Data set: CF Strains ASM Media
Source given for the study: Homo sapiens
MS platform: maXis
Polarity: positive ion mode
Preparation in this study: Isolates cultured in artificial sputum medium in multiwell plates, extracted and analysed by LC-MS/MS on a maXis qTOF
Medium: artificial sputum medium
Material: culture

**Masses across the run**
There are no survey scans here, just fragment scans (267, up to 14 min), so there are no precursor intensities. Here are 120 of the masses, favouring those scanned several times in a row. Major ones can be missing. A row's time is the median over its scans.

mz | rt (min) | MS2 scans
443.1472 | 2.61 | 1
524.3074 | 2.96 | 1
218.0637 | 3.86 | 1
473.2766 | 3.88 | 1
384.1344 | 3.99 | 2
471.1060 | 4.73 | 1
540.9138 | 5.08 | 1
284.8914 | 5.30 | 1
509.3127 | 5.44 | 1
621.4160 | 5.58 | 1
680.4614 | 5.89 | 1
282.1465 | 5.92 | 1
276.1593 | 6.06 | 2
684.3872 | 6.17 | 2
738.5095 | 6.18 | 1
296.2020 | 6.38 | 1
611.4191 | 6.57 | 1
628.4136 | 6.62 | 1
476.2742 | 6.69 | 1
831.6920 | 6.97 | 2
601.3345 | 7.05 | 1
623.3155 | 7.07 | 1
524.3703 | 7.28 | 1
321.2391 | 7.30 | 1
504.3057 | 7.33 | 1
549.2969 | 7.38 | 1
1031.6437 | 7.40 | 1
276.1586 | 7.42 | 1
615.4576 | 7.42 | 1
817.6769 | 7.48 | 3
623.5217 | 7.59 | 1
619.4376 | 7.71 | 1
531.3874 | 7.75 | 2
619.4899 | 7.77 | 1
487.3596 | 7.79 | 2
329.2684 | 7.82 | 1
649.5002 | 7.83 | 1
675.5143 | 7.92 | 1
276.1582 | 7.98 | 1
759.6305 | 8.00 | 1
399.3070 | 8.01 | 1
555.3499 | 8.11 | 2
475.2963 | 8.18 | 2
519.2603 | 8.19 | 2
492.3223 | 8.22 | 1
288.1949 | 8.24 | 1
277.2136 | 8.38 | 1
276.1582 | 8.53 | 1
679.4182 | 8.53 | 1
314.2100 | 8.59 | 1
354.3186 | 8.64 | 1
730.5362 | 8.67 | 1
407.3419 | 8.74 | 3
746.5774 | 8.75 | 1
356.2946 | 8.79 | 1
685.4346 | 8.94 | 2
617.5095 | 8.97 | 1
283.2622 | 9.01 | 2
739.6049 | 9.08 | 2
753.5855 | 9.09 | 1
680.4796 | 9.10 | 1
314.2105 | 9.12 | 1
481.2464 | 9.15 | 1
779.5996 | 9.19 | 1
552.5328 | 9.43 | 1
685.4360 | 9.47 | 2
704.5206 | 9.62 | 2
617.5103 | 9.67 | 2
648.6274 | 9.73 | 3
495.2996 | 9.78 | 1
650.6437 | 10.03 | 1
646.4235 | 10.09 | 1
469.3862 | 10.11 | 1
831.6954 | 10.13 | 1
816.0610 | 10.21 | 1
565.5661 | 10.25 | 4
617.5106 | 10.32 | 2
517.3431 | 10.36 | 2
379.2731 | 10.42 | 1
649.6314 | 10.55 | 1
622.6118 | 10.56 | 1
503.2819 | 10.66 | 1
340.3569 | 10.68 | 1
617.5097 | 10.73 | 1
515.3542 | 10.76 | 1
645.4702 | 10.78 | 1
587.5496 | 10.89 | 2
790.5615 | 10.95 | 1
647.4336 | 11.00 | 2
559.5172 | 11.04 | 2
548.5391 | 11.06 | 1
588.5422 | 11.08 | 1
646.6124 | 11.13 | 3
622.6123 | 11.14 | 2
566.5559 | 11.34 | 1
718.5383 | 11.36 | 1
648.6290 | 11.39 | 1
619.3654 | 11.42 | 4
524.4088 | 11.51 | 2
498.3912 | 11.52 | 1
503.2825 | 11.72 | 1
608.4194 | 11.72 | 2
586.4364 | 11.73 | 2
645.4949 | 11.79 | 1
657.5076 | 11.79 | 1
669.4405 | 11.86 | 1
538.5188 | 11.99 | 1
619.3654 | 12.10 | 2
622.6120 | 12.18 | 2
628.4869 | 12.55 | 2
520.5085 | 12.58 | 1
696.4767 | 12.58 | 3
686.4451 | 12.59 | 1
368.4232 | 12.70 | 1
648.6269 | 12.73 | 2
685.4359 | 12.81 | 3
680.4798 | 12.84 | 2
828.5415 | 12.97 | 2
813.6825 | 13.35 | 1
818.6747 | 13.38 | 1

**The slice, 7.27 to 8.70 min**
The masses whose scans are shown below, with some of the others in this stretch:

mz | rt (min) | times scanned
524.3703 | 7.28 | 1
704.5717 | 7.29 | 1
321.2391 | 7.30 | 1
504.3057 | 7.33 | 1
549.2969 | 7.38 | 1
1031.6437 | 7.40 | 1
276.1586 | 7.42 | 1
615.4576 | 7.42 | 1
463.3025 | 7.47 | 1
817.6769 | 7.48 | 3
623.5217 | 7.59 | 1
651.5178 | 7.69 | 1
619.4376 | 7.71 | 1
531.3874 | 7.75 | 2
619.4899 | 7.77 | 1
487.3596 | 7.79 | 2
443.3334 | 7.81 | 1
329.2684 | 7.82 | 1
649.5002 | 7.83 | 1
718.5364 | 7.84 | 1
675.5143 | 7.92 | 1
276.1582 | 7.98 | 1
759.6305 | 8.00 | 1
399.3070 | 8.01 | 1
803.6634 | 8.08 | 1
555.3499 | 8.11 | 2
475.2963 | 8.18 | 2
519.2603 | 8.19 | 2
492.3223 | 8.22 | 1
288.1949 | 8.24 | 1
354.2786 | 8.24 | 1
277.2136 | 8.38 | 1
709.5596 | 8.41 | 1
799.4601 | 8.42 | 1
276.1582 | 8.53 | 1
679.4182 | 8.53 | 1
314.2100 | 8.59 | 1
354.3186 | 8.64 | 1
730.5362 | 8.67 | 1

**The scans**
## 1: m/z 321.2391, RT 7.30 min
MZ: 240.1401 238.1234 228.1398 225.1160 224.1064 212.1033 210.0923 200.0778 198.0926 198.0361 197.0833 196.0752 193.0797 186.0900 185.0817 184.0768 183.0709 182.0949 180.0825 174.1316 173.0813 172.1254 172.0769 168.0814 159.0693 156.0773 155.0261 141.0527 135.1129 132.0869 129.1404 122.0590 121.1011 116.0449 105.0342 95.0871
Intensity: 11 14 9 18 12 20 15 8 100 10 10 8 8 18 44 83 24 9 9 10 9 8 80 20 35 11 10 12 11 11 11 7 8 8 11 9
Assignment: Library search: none. No formula scored well. Low-mass fragments fit 121.1011 C9H13+.

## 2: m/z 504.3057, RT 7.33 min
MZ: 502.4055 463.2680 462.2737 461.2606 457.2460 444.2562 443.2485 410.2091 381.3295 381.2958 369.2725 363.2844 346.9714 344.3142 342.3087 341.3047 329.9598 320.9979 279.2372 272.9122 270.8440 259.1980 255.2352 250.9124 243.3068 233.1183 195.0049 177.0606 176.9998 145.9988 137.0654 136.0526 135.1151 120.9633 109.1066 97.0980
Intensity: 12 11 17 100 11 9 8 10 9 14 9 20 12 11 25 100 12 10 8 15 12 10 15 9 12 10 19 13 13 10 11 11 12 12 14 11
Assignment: Likely the lipid LPE 18:0 (C23H48NO7P, [M+Na]+).
Peak formulas, by exact mass:
  m/z 145.9988 C2H6NNaO3P+
  m/z 233.1183 C14H17O3+
  m/z 341.3047 C21H41O3+
  m/z 344.3142 C20H42NO3+
  m/z 363.2844 C21H40NaO3+
  m/z 381.2958 C21H42NaO4+
  m/z 461.2606 C21H43NaO7P+ (C2H5N lost)

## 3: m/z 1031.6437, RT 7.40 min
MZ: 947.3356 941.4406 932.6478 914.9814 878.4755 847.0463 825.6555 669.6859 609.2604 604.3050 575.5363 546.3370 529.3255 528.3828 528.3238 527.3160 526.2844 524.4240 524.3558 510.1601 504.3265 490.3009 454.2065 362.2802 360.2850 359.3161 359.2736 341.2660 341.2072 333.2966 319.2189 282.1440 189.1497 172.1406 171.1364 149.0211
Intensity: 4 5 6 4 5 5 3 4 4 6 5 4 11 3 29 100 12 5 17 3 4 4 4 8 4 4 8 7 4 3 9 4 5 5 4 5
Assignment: Tentative composition C52H96NaO18+. A better scan would help confirm this. Much of the strong signal is not assigned to this ion.

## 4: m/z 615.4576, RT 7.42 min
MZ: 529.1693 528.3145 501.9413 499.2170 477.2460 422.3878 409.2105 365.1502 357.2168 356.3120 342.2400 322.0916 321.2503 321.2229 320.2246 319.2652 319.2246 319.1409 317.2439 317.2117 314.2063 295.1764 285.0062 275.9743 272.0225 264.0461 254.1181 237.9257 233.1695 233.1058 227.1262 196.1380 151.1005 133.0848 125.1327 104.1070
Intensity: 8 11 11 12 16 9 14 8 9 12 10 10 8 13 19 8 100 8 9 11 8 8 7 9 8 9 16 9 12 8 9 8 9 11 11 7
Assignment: Tentative composition C36H64NaO6+. The call may need more than this one scan.
Peak formulas, by exact mass:
  m/z 125.1327 C9H17+
  m/z 317.2117 C20H29O3+
  m/z 317.2439 C19H34NaO2+
  m/z 319.2652 C21H35O2+
  m/z 321.2229 C23H29O+

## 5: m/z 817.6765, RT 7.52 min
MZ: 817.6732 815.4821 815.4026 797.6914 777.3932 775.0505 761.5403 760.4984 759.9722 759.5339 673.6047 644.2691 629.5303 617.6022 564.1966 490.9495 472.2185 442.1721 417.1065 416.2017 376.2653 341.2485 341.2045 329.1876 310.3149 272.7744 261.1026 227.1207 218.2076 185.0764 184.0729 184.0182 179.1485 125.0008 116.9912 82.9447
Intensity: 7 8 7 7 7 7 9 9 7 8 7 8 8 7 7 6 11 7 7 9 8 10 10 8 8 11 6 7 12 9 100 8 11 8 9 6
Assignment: A weak lead: PC O-38:2, C46H90NO7P, [M+NH4]+. A better scan would help confirm this.
Peak formulas, by exact mass:
  m/z 125.0008 C2H6O4P+
  m/z 184.0729 C5H15NO4P+
  m/z 341.2485 C23H33O2+
  m/z 376.2653 C26H34NO+
  m/z 817.6732 precursor

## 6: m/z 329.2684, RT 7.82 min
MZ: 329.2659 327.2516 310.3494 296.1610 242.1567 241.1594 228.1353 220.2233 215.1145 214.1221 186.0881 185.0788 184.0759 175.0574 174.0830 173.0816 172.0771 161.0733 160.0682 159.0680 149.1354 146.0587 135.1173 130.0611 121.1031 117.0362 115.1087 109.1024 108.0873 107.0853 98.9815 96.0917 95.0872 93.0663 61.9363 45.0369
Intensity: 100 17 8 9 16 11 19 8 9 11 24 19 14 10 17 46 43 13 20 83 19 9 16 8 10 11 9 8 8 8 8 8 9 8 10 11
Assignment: Tentative composition C22H34NO+. The selected precursor is its M+1 isotope peak.

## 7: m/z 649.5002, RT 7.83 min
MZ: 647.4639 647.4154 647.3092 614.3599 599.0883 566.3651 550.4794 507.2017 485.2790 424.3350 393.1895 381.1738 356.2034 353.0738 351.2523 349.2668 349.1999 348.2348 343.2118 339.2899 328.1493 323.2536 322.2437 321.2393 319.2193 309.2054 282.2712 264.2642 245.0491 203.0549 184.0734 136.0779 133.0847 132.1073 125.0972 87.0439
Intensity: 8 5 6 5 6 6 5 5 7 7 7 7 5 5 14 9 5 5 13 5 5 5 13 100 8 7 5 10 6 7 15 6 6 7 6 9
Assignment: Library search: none. Ranked ion formulas (unconfirmed): C34H69N2O9+ 0.13. Low-mass fragments fit 125.0972 C8H13O+, 87.0439 C4H7O2+.

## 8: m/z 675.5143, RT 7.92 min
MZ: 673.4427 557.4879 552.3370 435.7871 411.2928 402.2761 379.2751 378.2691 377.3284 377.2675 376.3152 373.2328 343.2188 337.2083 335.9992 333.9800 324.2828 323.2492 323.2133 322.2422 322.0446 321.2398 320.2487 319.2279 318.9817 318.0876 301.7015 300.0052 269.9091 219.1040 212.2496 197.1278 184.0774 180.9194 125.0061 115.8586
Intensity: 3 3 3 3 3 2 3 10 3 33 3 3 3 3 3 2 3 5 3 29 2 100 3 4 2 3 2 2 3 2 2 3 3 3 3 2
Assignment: Tentative composition C39H72NaO7+.
Peak formulas, by exact mass:
  m/z 319.2279 C20H31O3+

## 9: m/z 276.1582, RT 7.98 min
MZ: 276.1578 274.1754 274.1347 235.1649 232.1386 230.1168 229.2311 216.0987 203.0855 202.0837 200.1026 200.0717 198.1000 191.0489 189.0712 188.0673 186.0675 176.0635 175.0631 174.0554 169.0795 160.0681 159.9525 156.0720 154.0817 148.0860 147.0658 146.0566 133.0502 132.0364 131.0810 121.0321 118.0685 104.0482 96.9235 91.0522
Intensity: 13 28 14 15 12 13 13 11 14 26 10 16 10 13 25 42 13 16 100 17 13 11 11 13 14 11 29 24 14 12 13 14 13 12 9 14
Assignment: Tentative composition C16H22NO3+. Much of the strong signal is not assigned to this ion.

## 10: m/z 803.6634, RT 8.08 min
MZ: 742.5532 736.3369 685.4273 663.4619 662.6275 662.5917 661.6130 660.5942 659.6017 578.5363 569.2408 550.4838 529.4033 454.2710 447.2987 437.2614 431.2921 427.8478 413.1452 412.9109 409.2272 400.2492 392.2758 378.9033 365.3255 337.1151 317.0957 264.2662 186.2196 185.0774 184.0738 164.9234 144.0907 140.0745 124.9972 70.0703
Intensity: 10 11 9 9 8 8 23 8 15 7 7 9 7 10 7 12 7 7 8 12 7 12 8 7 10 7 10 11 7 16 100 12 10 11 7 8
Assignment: A weak lead: SM 40:1;O3, C45H91N2O7P, [M+H]+.
Peak formulas, by exact mass:
  m/z 124.9972 C4HN2O3+
  m/z 184.0738 C5H15NO4P+
  m/z 447.2987 C22H44N2O5P+
  m/z 529.4033 C30H58O5P+
  m/z 550.4838 C34H64NO4+
  m/z 660.5942 C42H78NO4+

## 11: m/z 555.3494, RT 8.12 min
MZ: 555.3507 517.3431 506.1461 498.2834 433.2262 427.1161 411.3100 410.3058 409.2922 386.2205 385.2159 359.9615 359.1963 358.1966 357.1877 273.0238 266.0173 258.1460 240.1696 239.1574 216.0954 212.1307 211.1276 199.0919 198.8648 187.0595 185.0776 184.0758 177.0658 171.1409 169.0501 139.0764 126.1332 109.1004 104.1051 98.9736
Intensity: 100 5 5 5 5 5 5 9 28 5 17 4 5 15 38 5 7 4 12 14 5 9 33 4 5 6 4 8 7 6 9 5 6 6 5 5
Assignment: Tentative composition C28H52NaO9+.

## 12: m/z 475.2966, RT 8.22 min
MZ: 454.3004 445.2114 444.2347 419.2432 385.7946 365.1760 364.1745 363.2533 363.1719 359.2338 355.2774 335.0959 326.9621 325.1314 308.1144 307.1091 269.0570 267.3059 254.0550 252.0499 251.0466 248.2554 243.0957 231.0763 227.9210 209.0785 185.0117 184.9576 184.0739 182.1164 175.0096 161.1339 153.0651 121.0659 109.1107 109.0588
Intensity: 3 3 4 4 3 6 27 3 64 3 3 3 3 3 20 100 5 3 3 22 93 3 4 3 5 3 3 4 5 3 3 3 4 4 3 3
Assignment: Ion C28H44O4P+, likely [M+H]+ of C28H43O4P; structure open. Likely class: Organic phosphoric acids and derivatives.
Peak formulas, by exact mass:
  m/z 251.0466 C12H12O4P+
  m/z 307.1091 C16H20O4P+
  m/z 363.1719 C20H28O4P+

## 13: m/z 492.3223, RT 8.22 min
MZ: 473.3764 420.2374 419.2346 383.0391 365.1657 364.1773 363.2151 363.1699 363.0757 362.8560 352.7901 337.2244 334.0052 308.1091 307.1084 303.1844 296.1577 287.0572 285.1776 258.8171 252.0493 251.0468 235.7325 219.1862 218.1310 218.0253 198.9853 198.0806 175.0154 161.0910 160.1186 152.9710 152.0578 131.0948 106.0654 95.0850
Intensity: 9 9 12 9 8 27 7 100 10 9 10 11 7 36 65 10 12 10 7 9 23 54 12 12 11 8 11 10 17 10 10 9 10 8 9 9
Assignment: Appears at about the same time as scan 12, and together they fit one molecule, C28H43O4P, as [M+H]+ there and [M+NH4]+ here. Going by this scan only: Tentative composition C30H42N3O3+. A better scan would help confirm this.
Peak formulas, by exact mass:
  m/z 95.0850 C7H11+
  m/z 106.0654 C7H8N+
  m/z 161.0910 C6H13N2O3+
  m/z 219.1862 C14H23N2+
  m/z 303.1844 C21H23N2+
  m/z 307.1084 C18H15N2O3+
  m/z 363.1699 C22H23N2O3+
  m/z 419.2346 C26H31N2O3+ (C4H11N lost)

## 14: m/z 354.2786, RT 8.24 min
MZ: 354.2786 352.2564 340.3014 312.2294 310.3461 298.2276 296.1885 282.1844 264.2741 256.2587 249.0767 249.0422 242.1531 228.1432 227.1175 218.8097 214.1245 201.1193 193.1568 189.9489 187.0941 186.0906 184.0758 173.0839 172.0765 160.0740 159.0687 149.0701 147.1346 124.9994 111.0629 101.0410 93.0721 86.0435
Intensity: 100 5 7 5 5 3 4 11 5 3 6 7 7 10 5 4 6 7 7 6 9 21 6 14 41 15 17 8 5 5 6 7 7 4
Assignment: Ion C24H36NO+, likely [M+H]+ of C24H35NO; structure open.

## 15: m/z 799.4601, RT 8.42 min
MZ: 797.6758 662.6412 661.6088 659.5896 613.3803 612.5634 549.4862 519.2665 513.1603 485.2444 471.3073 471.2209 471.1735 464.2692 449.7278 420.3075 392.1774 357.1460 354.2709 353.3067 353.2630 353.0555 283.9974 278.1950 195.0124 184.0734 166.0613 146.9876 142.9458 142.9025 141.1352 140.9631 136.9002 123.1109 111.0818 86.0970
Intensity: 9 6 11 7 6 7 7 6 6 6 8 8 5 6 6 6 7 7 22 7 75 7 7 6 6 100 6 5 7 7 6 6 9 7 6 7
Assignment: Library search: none. No formula scored well. Low-mass fragments fit 111.0818 C7H11O+, 86.0970 C5H12N+.

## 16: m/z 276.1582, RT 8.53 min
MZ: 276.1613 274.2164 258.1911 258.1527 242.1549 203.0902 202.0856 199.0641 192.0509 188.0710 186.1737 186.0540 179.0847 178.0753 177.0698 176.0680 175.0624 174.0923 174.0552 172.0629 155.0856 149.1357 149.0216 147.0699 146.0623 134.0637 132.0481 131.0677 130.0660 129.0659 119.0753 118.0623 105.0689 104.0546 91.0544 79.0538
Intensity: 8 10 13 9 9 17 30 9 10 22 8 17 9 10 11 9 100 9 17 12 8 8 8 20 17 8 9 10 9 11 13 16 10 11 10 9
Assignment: Ion C16H22NO3+, likely [M+H]+ of C16H21NO3; structure open.
Peak formulas, by exact mass:
  m/z 79.0538 C6H7+
  m/z 91.0544 C7H7+
  m/z 105.0689 C8H9+
  m/z 130.0660 C9H8N+
  m/z 155.0856 C12H11+
  m/z 174.0552 C10H8NO2+
  m/z 174.0923 C11H12NO+
  m/z 179.0847 C14H11+
  m/z 188.0710 C11H10NO2+ (C5H12O lost)
  m/z 202.0856 C12H12NO2+ (C4H10O lost)
  m/z 276.1613 precursor
Structure candidates for C16H21NO3 [M+H]+, most likely first:
  3-hydroxy-2-(7-hydroxyheptyl)-1H-quinolin-4-one, OCCCCCCCc1nc2ccccc2c(O)c1O (in silico), p=0.08
  CCCC(O)CCCc1nc2ccccc2c(O)c1O (in silico), p=0.04
  none of these, p=0.88

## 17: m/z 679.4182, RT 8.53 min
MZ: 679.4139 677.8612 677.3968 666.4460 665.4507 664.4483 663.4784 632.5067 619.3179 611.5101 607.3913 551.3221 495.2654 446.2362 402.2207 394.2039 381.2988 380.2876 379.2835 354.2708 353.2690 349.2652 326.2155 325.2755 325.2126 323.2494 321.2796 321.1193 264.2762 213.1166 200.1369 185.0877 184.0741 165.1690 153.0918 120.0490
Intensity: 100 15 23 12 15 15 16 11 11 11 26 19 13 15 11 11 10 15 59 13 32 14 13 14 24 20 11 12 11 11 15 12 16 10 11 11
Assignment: Tentative composition C39H60NaO8+. This ion alone may not settle the call.

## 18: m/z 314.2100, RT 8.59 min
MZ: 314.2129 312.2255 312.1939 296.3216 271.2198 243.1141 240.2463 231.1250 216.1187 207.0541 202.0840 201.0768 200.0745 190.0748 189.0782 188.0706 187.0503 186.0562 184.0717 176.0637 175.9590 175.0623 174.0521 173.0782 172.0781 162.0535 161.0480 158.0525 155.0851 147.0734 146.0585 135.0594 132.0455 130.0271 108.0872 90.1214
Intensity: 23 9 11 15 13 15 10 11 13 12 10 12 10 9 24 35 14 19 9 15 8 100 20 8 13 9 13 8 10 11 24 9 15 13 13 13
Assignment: Ion C20H28NO2+, likely [M+H]+ of C20H27NO2; structure open. Likely class: Quinolines and derivatives.
Peak formulas, by exact mass:
  m/z 132.0455 C8H6NO+
  m/z 155.0851 C12H11+
  m/z 186.0562 C11H8NO2+
  m/z 188.0706 C11H10NO2+
  m/z 314.2129 precursor
Structure candidates for C20H27NO2 [M+H]+, most likely first:
  1-hydroxy-2-[(Z)-undec-4-enyl]quinolin-4-one, CCCCCCC=CCCCc1cc(=O)c2ccccc2n1O, p=0.10
  none of these, p=0.90

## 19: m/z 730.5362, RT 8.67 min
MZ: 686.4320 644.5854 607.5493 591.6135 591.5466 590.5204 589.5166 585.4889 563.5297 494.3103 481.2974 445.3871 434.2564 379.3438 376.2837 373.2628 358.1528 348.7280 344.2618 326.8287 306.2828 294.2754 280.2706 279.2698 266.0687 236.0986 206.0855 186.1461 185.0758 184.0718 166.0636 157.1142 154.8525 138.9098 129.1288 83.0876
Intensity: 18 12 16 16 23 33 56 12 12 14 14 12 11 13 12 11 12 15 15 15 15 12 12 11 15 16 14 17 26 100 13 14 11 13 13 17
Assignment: Tentative composition C40H77NO8P+. Likely class: Glycerophospholipids.
Peak formulas, by exact mass:
  m/z 129.1288 C8H17O+
  m/z 166.0636 C5H13NO3P+
  m/z 184.0718 C5H15NO4P+
  m/z 279.2698 C19H35O+
  m/z 376.2837 C23H38NO3+
  m/z 445.3871 C26H53O5+
  m/z 585.4889 C38H65O4+
  m/z 589.5166 C38H69O4+

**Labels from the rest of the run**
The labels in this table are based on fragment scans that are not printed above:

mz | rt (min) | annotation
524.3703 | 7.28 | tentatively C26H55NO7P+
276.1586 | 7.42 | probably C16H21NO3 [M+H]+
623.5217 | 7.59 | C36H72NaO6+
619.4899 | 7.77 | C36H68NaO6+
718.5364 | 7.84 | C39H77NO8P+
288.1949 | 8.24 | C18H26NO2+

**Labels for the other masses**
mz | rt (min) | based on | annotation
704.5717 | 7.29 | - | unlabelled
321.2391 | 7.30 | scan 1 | unlabelled
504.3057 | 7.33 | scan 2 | likely LPE 18:0, C23H48NO7P [M+Na]+
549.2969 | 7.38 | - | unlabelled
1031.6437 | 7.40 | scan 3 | tentatively C52H96NaO18+ (the spectrum may be mixed)
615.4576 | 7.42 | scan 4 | tentatively C36H64NaO6+
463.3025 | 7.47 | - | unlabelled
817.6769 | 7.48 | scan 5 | tentatively PC O-38:2, C46H90NO7P [M+NH4]+
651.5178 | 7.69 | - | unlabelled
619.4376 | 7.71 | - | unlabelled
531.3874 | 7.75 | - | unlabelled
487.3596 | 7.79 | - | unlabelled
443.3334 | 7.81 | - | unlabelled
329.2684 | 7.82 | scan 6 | perhaps an isotope peak of C22H34NO+
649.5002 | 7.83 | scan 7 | unlabelled
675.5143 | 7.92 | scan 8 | tentatively C39H72NaO7+
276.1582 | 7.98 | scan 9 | tentatively C16H22NO3+ (the spectrum may be mixed)
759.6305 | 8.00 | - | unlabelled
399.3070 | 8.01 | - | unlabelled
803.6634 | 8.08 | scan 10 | tentatively SM 40:1;O3, C45H91N2O7P [M+H]+
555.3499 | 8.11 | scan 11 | tentatively C28H52NaO9+
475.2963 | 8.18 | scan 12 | probably C28H43O4P [M+H]+
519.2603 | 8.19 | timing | probably [M+2Na-H]+ of the molecule that gives 475.2963 (C28H43O4P)
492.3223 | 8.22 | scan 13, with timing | tentatively C30H42N3O3+, though it may just be [M+NH4]+ of the molecule that gives 475.2963 (C28H43O4P)
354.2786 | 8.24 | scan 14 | probably C24H35NO [M+H]+
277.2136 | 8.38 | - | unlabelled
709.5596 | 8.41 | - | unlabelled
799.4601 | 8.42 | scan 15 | unlabelled
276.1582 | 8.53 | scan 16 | probably C16H21NO3 [M+H]+
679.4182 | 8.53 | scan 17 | tentatively C39H60NaO8+
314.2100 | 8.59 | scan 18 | probably C20H27NO2 [M+H]+
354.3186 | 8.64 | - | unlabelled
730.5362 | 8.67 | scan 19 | tentatively C40H77NO8P+

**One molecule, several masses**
- At 8.18 min, 2 masses probably come from one molecule, C28H43O4P: 475.2963 [M+H]+ and 519.2603 [M+2Na-H]+.